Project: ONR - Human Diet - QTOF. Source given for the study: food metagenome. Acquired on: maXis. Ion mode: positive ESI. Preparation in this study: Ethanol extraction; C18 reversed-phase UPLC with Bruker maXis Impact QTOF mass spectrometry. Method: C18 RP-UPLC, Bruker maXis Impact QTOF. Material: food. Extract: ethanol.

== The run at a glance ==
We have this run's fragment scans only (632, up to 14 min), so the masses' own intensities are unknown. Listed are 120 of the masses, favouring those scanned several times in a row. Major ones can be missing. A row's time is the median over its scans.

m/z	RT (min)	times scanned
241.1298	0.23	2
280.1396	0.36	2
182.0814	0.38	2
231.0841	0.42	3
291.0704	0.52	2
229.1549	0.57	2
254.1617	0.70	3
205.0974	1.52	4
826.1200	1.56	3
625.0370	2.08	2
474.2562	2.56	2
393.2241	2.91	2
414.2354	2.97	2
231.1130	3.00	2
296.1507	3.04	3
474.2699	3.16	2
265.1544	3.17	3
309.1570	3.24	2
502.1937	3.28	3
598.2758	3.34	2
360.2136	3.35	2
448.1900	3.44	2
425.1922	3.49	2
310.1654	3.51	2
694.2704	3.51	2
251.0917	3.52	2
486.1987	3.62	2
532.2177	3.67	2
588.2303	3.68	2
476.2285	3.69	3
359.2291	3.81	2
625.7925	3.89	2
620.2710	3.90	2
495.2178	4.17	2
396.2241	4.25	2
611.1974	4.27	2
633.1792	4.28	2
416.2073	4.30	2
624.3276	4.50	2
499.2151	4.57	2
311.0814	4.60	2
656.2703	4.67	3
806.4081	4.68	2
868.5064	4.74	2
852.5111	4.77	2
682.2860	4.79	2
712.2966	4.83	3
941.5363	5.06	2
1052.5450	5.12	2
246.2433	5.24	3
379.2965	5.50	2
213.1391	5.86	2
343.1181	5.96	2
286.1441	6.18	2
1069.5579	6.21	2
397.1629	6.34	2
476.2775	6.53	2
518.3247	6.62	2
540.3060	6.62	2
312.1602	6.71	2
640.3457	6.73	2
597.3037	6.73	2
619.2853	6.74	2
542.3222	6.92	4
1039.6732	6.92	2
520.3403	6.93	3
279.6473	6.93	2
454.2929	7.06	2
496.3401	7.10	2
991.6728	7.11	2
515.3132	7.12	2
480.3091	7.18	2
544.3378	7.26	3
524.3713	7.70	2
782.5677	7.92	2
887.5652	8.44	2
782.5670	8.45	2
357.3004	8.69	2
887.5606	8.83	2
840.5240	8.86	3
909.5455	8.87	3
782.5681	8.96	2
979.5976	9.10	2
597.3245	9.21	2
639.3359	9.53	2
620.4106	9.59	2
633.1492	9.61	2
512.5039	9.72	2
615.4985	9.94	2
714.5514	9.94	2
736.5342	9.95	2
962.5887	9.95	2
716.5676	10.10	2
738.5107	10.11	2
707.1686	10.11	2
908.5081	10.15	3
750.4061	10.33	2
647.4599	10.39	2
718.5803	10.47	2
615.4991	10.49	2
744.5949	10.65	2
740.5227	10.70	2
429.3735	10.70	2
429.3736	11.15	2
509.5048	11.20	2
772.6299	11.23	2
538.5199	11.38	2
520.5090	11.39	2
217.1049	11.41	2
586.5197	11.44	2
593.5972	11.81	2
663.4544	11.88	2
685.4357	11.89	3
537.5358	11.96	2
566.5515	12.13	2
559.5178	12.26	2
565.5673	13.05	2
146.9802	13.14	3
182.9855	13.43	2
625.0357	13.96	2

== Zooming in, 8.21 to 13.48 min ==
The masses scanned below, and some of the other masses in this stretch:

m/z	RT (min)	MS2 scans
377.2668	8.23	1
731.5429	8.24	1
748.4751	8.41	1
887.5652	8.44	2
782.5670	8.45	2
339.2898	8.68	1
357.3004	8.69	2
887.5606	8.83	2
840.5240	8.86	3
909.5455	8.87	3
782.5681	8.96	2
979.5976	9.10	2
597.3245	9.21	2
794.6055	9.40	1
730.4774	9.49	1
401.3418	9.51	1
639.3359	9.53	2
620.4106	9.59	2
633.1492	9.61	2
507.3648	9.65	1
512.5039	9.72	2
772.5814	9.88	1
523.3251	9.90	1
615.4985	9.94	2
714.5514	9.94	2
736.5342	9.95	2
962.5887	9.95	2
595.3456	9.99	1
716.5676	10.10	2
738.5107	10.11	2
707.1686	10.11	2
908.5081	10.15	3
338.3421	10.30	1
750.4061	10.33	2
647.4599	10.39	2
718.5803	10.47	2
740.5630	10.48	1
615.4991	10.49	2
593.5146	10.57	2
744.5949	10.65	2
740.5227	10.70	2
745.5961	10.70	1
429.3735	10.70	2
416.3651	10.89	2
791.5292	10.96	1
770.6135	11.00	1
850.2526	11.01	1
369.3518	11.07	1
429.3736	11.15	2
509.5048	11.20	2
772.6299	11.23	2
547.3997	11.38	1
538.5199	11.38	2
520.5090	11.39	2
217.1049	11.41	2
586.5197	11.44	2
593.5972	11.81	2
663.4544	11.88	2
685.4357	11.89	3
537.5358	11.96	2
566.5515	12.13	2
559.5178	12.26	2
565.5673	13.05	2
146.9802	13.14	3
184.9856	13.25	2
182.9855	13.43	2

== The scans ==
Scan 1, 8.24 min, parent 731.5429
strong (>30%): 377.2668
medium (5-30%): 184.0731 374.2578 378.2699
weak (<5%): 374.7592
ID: Composition C42H76NaO8+; not identified further.
Peak formulas, by exact mass:
377.2668 C21H38NaO4+

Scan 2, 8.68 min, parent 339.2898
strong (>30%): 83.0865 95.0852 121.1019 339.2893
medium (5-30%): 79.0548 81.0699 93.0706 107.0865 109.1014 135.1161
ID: Likely formula C21H40O4 ([M+H-H2O]+, ion C21H39O3+). Class: Glycerolipids.
Peak formulas, by exact mass:
79.0548 C6H7+
81.0699 C6H9+
83.0865 C6H11+
93.0706 C7H9+
95.0852 C7H11+
107.0865 C8H11+
109.1014 C8H13+
121.1019 C9H13+
135.1161 C10H15+
339.2893 C21H39O3+ precursor

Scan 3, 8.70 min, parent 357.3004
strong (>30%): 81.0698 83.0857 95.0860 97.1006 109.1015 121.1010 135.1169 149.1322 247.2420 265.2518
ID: Comes out with scan 2, and the two masses fit one molecule, C21H40O4, as [M+H-H2O]+ there and [M+H]+ here. Lipid MG 18:1 (C21H40O4, [M+H]+), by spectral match. Double-bond position and branching are not determined. Class: monoacylglycerol.
Peak formulas, by exact mass:
81.0698 C6H9+
83.0857 C6H11+
95.0860 C7H11+
97.1006 C7H13+
109.1015 C8H13+
121.1010 C9H13+
135.1169 C10H15+
149.1322 C11H17+
247.2420 C18H31+

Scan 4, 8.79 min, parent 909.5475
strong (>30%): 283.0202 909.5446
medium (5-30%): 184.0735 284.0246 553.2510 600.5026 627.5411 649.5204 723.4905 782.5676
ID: Likely formula C47H83O13P ([M+Na]+, ion C47H83NaO13P+). Class: Glycerophospholipids.
Peak formulas, by exact mass:
283.0202 C6H13NaO9P+
649.5204 C43H69O4+
909.5446 C47H83NaO13P+ precursor

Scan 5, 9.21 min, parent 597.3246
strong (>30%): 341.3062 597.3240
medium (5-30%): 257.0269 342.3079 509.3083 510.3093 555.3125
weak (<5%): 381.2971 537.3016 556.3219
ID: Likely formula C29H50O11 ([M+Na]+, ion C29H50NaO11+). Class: Carboxylic acids and derivatives.
Peak formulas, by exact mass:
257.0269 C8H10NaO8+
341.3062 C21H41O3+
381.2971 C21H42NaO4+
509.3083 C26H46NaO8+ (C3H4O3 lost)
555.3125 C27H48NaO10+ (C2H2O lost)
597.3240 C29H50NaO11+ precursor
Possible structures for C29H50O11 [M+Na]+ (probability):
CCCCCCCCCCCCCCCCCC(=O)OCC(O)COC(=O)C(OC(C)=O)C(OC(C)=O)C(=O)O 0.27
CCCCCCCCCCCCCCCCCC(=O)OCC(O)COC(=O)C(OC(C)=O)C(OCC=O)C(=O)O 0.10
CCCCCCCCCCCCCCCCCC(=O)OCC(CO)OC(=O)C(OC(C)=O)C(OC(C)=O)C(=O)O 0.06
something else 0.57

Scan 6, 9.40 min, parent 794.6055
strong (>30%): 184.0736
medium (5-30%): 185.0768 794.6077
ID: Level 3: PC O-38:5 | C46H84NO7P | [M+H]+. Sum composition; the individual chains are not resolved.
Peak formulas, by exact mass:
184.0736 C5H15NO4P+
794.6077 C46H85NO7P+ precursor

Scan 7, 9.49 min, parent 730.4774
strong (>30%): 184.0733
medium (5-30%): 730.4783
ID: Ranked ion formulas (unconfirmed): C42H65N3NaO6+, score 0.08.

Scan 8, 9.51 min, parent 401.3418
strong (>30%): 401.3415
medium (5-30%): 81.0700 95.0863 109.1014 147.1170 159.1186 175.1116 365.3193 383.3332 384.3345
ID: Composition C27H45O2+; not identified further. Class: Steroids and steroid derivatives.
Peak formulas, by exact mass:
81.0700 C6H9+
95.0863 C7H11+
109.1014 C8H13+
147.1170 C11H15+
175.1116 C12H15O+
365.3193 C27H41+ (2 H2O lost)
401.3415 C27H45O2+ precursor
Possible structures for C27H44O2 [M+H]+ (probability):
alfacalcidol, C=C1C(=CC=C2CCCC3(C)C2CCC3C(C)CCCC(C)C)CC(O)CC1O 0.27
7-Dehydrocholesterol 5,6-oxide, CC(C)CCCC(C)C1CCC2C3=CC4OC45CC(O)CCC5(C)C3CCC21C 0.12
7-Oxocholesterol, CC(C)CCCC(C)C1CCC2C3C(=O)C=C4CC(O)CCC4(C)C3CCC12C 0.10
Calcidiol, C=C1CCC(O)CC1=CC=C1CCCC2(C)C1CCC2C(C)CCCC(C)(C)O 0.03
something else 0.48

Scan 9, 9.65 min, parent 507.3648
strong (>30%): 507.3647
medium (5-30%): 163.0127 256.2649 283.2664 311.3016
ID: Ion formula probably C28H52NaO6+. This scan alone may not settle the call.

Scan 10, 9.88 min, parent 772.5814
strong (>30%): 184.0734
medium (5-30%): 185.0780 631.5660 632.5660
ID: Composition C43H83NO8P+; not identified further. Class: Glycerophospholipids.
Peak formulas, by exact mass:
184.0734 C5H15NO4P+
631.5660 C41H75O4+

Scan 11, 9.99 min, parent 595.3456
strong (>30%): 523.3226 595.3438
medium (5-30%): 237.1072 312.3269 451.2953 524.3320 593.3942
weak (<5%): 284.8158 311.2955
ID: Likely formula C30H52O10 ([M+Na]+, ion C30H52NaO10+).

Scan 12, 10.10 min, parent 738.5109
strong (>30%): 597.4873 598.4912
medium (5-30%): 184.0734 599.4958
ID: Composition C41H73NO8P+; not identified further.

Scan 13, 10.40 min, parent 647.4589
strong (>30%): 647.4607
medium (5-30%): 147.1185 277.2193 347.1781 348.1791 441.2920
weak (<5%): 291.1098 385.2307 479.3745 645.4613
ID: Ion formula probably C42H64O3P+. This scan alone may not settle the call.

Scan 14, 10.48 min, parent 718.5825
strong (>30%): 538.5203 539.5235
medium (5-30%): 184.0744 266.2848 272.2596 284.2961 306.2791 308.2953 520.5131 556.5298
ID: Tentatively the lipid HexCer 34:0;O3 (C40H79NO9, [M+H]+).
Peak formulas, by exact mass:
266.2848 C18H36N+
272.2596 C16H34NO2+
284.2961 C18H38NO+
306.2791 C20H36NO+
308.2953 C20H38NO+
538.5203 C34H68NO3+
556.5298 C34H70NO4+

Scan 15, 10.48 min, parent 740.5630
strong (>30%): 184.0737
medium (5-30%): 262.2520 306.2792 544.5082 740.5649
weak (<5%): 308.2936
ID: Elutes with scan 14, and together they fit one molecule, C40H79NO9, as [M+H]+ there and [M+Na]+ here. Without that clue: [M+H]+ of PC O-34:4, C42H78NO7P (rule-based lipid annotation). Sum composition; the individual chains are not resolved.
Peak formulas, by exact mass:
184.0737 C5H15NO4P+
306.2792 C20H36NO+
544.5082 C36H66NO2+
740.5649 C42H79NO7P+ precursor

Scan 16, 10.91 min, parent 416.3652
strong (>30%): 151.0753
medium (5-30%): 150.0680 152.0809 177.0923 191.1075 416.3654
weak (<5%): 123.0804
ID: Ranked ion formulas (unconfirmed): C24H51NO2P+, score 0.09.

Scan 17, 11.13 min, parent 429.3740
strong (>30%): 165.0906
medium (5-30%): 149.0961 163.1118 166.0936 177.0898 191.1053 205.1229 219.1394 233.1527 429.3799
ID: Composition C29H49O2+; not identified further. Class: Prenol lipids. This scan alone may not settle the call.
Peak formulas, by exact mass:
149.0961 C10H13O+
163.1118 C11H15O+
165.0906 C10H13O2+
205.1229 C13H17O2+

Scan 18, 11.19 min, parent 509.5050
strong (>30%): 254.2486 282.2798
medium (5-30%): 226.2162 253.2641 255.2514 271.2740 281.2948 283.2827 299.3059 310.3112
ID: [M+H]+ of C32H64N2O2; a weak lead is N-[2-(tetradecanoylamino)ethyl]hexadecanamide, CCCCCCCCCCCCCCCC(=O)NCCNC(=O)CCCCCCCCCCCCC or something close to it. Class: Fatty Acyls.
Peak formulas, by exact mass:
226.2162 C14H28NO+
253.2641 C16H33N2+
254.2486 C16H32NO+
271.2740 C16H35N2O+
281.2948 C18H37N2+
282.2798 C18H36NO+
299.3059 C18H39N2O+
310.3112 C20H40NO+

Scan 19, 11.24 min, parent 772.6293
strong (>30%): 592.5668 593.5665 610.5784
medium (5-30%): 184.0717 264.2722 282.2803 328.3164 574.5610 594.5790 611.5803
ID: Likely formula C44H85NO9 ([M+H]+, ion C44H86NO9+). Class: Sphingolipids.
Peak formulas, by exact mass:
282.2803 C18H36NO+
592.5668 C38H74NO3+
593.5665 C42H73O+
610.5784 C38H76NO4+

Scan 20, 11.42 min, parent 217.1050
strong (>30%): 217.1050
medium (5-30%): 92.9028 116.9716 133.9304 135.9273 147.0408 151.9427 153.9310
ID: Likely inorganic or metal-containing ion. This scan alone may not settle the call.

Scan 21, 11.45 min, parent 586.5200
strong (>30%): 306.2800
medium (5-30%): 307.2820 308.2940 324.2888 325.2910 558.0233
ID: Likely formula C38H67NO3 ([M+H]+, ion C38H68NO3+). Class: Fatty Acyls.
Peak formulas, by exact mass:
306.2800 C20H36NO+
308.2940 C20H38NO+
324.2888 C20H38NO2+
Possible structures for C38H67NO3 [M+H]+ (probability):
CCCCCC=CCC=CCCCCCCCC(=O)NCCOC(=O)CCCCCCCC=CCC=CCCCCC (in silico) 0.17
CCCCCC=CCC=CCCCCCCCC(=O)N(CCO)C(=O)CCCCCCCC=CCC=CCCCCC 0.14
something else 0.69

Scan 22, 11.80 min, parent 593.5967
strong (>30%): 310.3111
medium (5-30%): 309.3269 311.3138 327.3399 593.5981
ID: Ranked ion formulas (unconfirmed): C38H77N2O2+, score 0.24.

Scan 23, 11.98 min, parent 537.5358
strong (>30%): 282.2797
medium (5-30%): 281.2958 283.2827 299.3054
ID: [M+H]+ of C34H68N2O2; a weak lead is N-[2-(hexadecanoylamino)ethyl]hexadecanamide, CCCCCCCCCCCCCCCC(=O)NCCNC(=O)CCCCCCCCCCCCCCC or something close to it. Class: Fatty Acyls.
Peak formulas, by exact mass:
281.2958 C18H37N2+
282.2797 C18H36NO+
299.3054 C18H39N2O+

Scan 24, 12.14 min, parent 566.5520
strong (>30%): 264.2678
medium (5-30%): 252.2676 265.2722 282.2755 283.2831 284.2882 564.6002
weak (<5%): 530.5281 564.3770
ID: Ion formula probably C36H72NO3+. Another ion of the same compound would help confirm this.

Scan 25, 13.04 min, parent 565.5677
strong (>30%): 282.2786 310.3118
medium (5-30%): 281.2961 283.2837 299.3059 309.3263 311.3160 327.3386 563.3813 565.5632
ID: [M+H]+ of C36H72N2O2; a weak lead is N-[2-(hexadecanoylamino)ethyl]octadecanamide, CCCCCCCCCCCCCCCCCC(=O)NCCNC(=O)CCCCCCCCCCCCCCC or something close to it. Class: Fatty Acyls.
Peak formulas, by exact mass:
281.2961 C18H37N2+
282.2786 C18H36NO+
299.3059 C18H39N2O+
309.3263 C20H41N2+
310.3118 C20H40NO+
327.3386 C20H43N2O+
565.5632 C36H73N2O2+ precursor
Possible structures for C36H72N2O2 [M+H]+ (probability):
N-[2-(hexadecanoylamino)ethyl]octadecanamide, CCCCCCCCCCCCCCCCCC(=O)NCCNC(=O)CCCCCCCCCCCCCCC 0.43
something else 0.57

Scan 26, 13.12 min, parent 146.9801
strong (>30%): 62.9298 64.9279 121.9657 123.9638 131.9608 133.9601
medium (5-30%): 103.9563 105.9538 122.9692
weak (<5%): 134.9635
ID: Likely inorganic or metal-containing ion.

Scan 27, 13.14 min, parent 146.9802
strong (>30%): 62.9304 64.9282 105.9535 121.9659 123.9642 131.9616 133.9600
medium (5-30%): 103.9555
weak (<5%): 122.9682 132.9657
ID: Likely inorganic or metal-containing ion.

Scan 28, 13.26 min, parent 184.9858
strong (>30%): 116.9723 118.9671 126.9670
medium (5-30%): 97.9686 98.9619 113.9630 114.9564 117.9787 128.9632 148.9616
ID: Likely inorganic or metal-containing ion.

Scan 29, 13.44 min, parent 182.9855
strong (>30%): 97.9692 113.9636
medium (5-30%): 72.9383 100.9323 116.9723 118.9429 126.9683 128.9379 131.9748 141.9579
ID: Likely inorganic or metal-containing ion.

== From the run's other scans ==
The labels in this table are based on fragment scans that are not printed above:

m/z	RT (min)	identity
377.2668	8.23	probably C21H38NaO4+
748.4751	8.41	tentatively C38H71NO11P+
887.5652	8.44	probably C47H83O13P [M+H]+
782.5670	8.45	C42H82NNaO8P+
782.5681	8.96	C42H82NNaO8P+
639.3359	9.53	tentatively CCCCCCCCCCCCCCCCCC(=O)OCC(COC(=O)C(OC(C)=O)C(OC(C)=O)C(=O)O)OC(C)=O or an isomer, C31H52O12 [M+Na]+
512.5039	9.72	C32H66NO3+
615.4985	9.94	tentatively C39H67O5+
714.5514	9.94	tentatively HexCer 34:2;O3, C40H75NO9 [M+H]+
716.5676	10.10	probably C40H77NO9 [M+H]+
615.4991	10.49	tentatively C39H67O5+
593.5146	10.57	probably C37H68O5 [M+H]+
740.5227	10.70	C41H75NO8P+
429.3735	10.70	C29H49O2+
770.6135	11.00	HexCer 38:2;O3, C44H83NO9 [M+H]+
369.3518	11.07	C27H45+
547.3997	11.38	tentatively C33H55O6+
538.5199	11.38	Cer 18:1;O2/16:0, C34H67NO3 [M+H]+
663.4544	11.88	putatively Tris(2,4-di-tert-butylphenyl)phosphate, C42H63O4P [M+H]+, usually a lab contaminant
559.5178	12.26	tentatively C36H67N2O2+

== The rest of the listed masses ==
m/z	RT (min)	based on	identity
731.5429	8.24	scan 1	C42H76NaO8+
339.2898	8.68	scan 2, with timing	probably [M+H-H2O]+ of the molecule that gives 357.3004 (putatively MG 18:1)
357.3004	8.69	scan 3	putatively MG 18:1, C21H40O4 [M+H]+
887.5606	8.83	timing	probably [M+H]+ of the molecule that gives 909.5455 (C47H83O13P)
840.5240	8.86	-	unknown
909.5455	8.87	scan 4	probably C47H83O13P [M+Na]+
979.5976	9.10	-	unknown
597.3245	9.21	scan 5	probably C29H50O11 [M+Na]+
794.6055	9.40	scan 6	PC O-38:5, C46H84NO7P [M+H]+
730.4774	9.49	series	probably an ethoxylated polymer, in a series with steps of C2H4O
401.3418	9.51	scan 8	C27H45O2+
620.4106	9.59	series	probably an ethoxylated polymer, in a series with steps of C2H4O
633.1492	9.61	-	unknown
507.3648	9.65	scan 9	tentatively C28H52NaO6+
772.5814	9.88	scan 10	C43H83NO8P+
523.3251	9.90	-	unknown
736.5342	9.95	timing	probably [M+Na]+ of the molecule that gives 714.5514 (tentatively HexCer 34:2;O3)
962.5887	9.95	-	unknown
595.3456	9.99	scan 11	probably C30H52O10 [M+Na]+
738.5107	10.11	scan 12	probably C41H73NO8P+
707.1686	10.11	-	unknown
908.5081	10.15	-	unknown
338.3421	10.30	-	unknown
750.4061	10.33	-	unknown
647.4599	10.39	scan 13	tentatively C42H64O3P+
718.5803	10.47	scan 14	tentatively HexCer 34:0;O3, C40H79NO9 [M+H]+
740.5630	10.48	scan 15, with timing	PC O-34:4, C42H78NO7P [M+H]+, though it may just be [M+Na]+ of the molecule that gives 718.5803 (tentatively HexCer 34:0;O3)
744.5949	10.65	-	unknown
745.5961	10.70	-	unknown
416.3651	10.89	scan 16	unknown
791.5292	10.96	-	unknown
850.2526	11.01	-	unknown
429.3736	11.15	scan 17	probably C29H49O2+
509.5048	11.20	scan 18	tentatively N-[2-(tetradecanoylamino)ethyl]hexadecanamide or an isomer, C32H64N2O2 [M+H]+, usually a lab contaminant
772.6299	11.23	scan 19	probably C44H85NO9 [M+H]+
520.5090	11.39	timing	probably [M+H-H2O]+ of the molecule that gives 538.5199 (Cer 18:1;O2/16:0)
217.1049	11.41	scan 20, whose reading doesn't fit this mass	unknown
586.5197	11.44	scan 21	probably C38H67NO3 [M+H]+
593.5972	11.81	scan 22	unknown
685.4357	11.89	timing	probably [M+Na]+ of the molecule that gives 663.4544 (putatively Tris(2,4-di-tert-butylphenyl)phosphate), usually a lab contaminant
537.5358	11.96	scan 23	tentatively N-[2-(hexadecanoylamino)ethyl]hexadecanamide or an isomer, C34H68N2O2 [M+H]+, usually a lab contaminant
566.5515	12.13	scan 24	tentatively C36H72NO3+
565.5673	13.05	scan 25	tentatively N-[2-(hexadecanoylamino)ethyl]octadecanamide or an isomer, C36H72N2O2 [M+H]+, usually a lab contaminant
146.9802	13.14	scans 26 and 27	probably an inorganic or metal-containing ion
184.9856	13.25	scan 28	probably an inorganic or metal-containing ion
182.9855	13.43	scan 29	probably an inorganic or metal-containing ion

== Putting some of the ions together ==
- At 8.69 min, 2 masses probably come from one molecule, putatively MG 18:1 (C21H40O4): 357.3004 [M+H]+ and 339.2898 [M+H-H2O]+.
- At 8.87 min, 2 masses probably come from one molecule, C47H83O13P: 909.5455 [M+Na]+ and 887.5606 [M+H]+.
- At 9.94 min, 2 masses probably come from one molecule, tentatively HexCer 34:2;O3 (C40H75NO9): 714.5514 [M+H]+ and 736.5342 [M+Na]+.
- At 11.38 min, 2 masses probably come from one molecule, Cer 18:1;O2/16:0 (C34H67NO3): 538.5199 [M+H]+ and 520.5090 [M+H-H2O]+.
- At 11.88 min, 2 masses probably come from one molecule, putatively Tris(2,4-di-tert-butylphenyl)phosphate (C42H63O4P), usually a lab contaminant: 663.4544 [M+H]+ and 685.4357 [M+Na]+.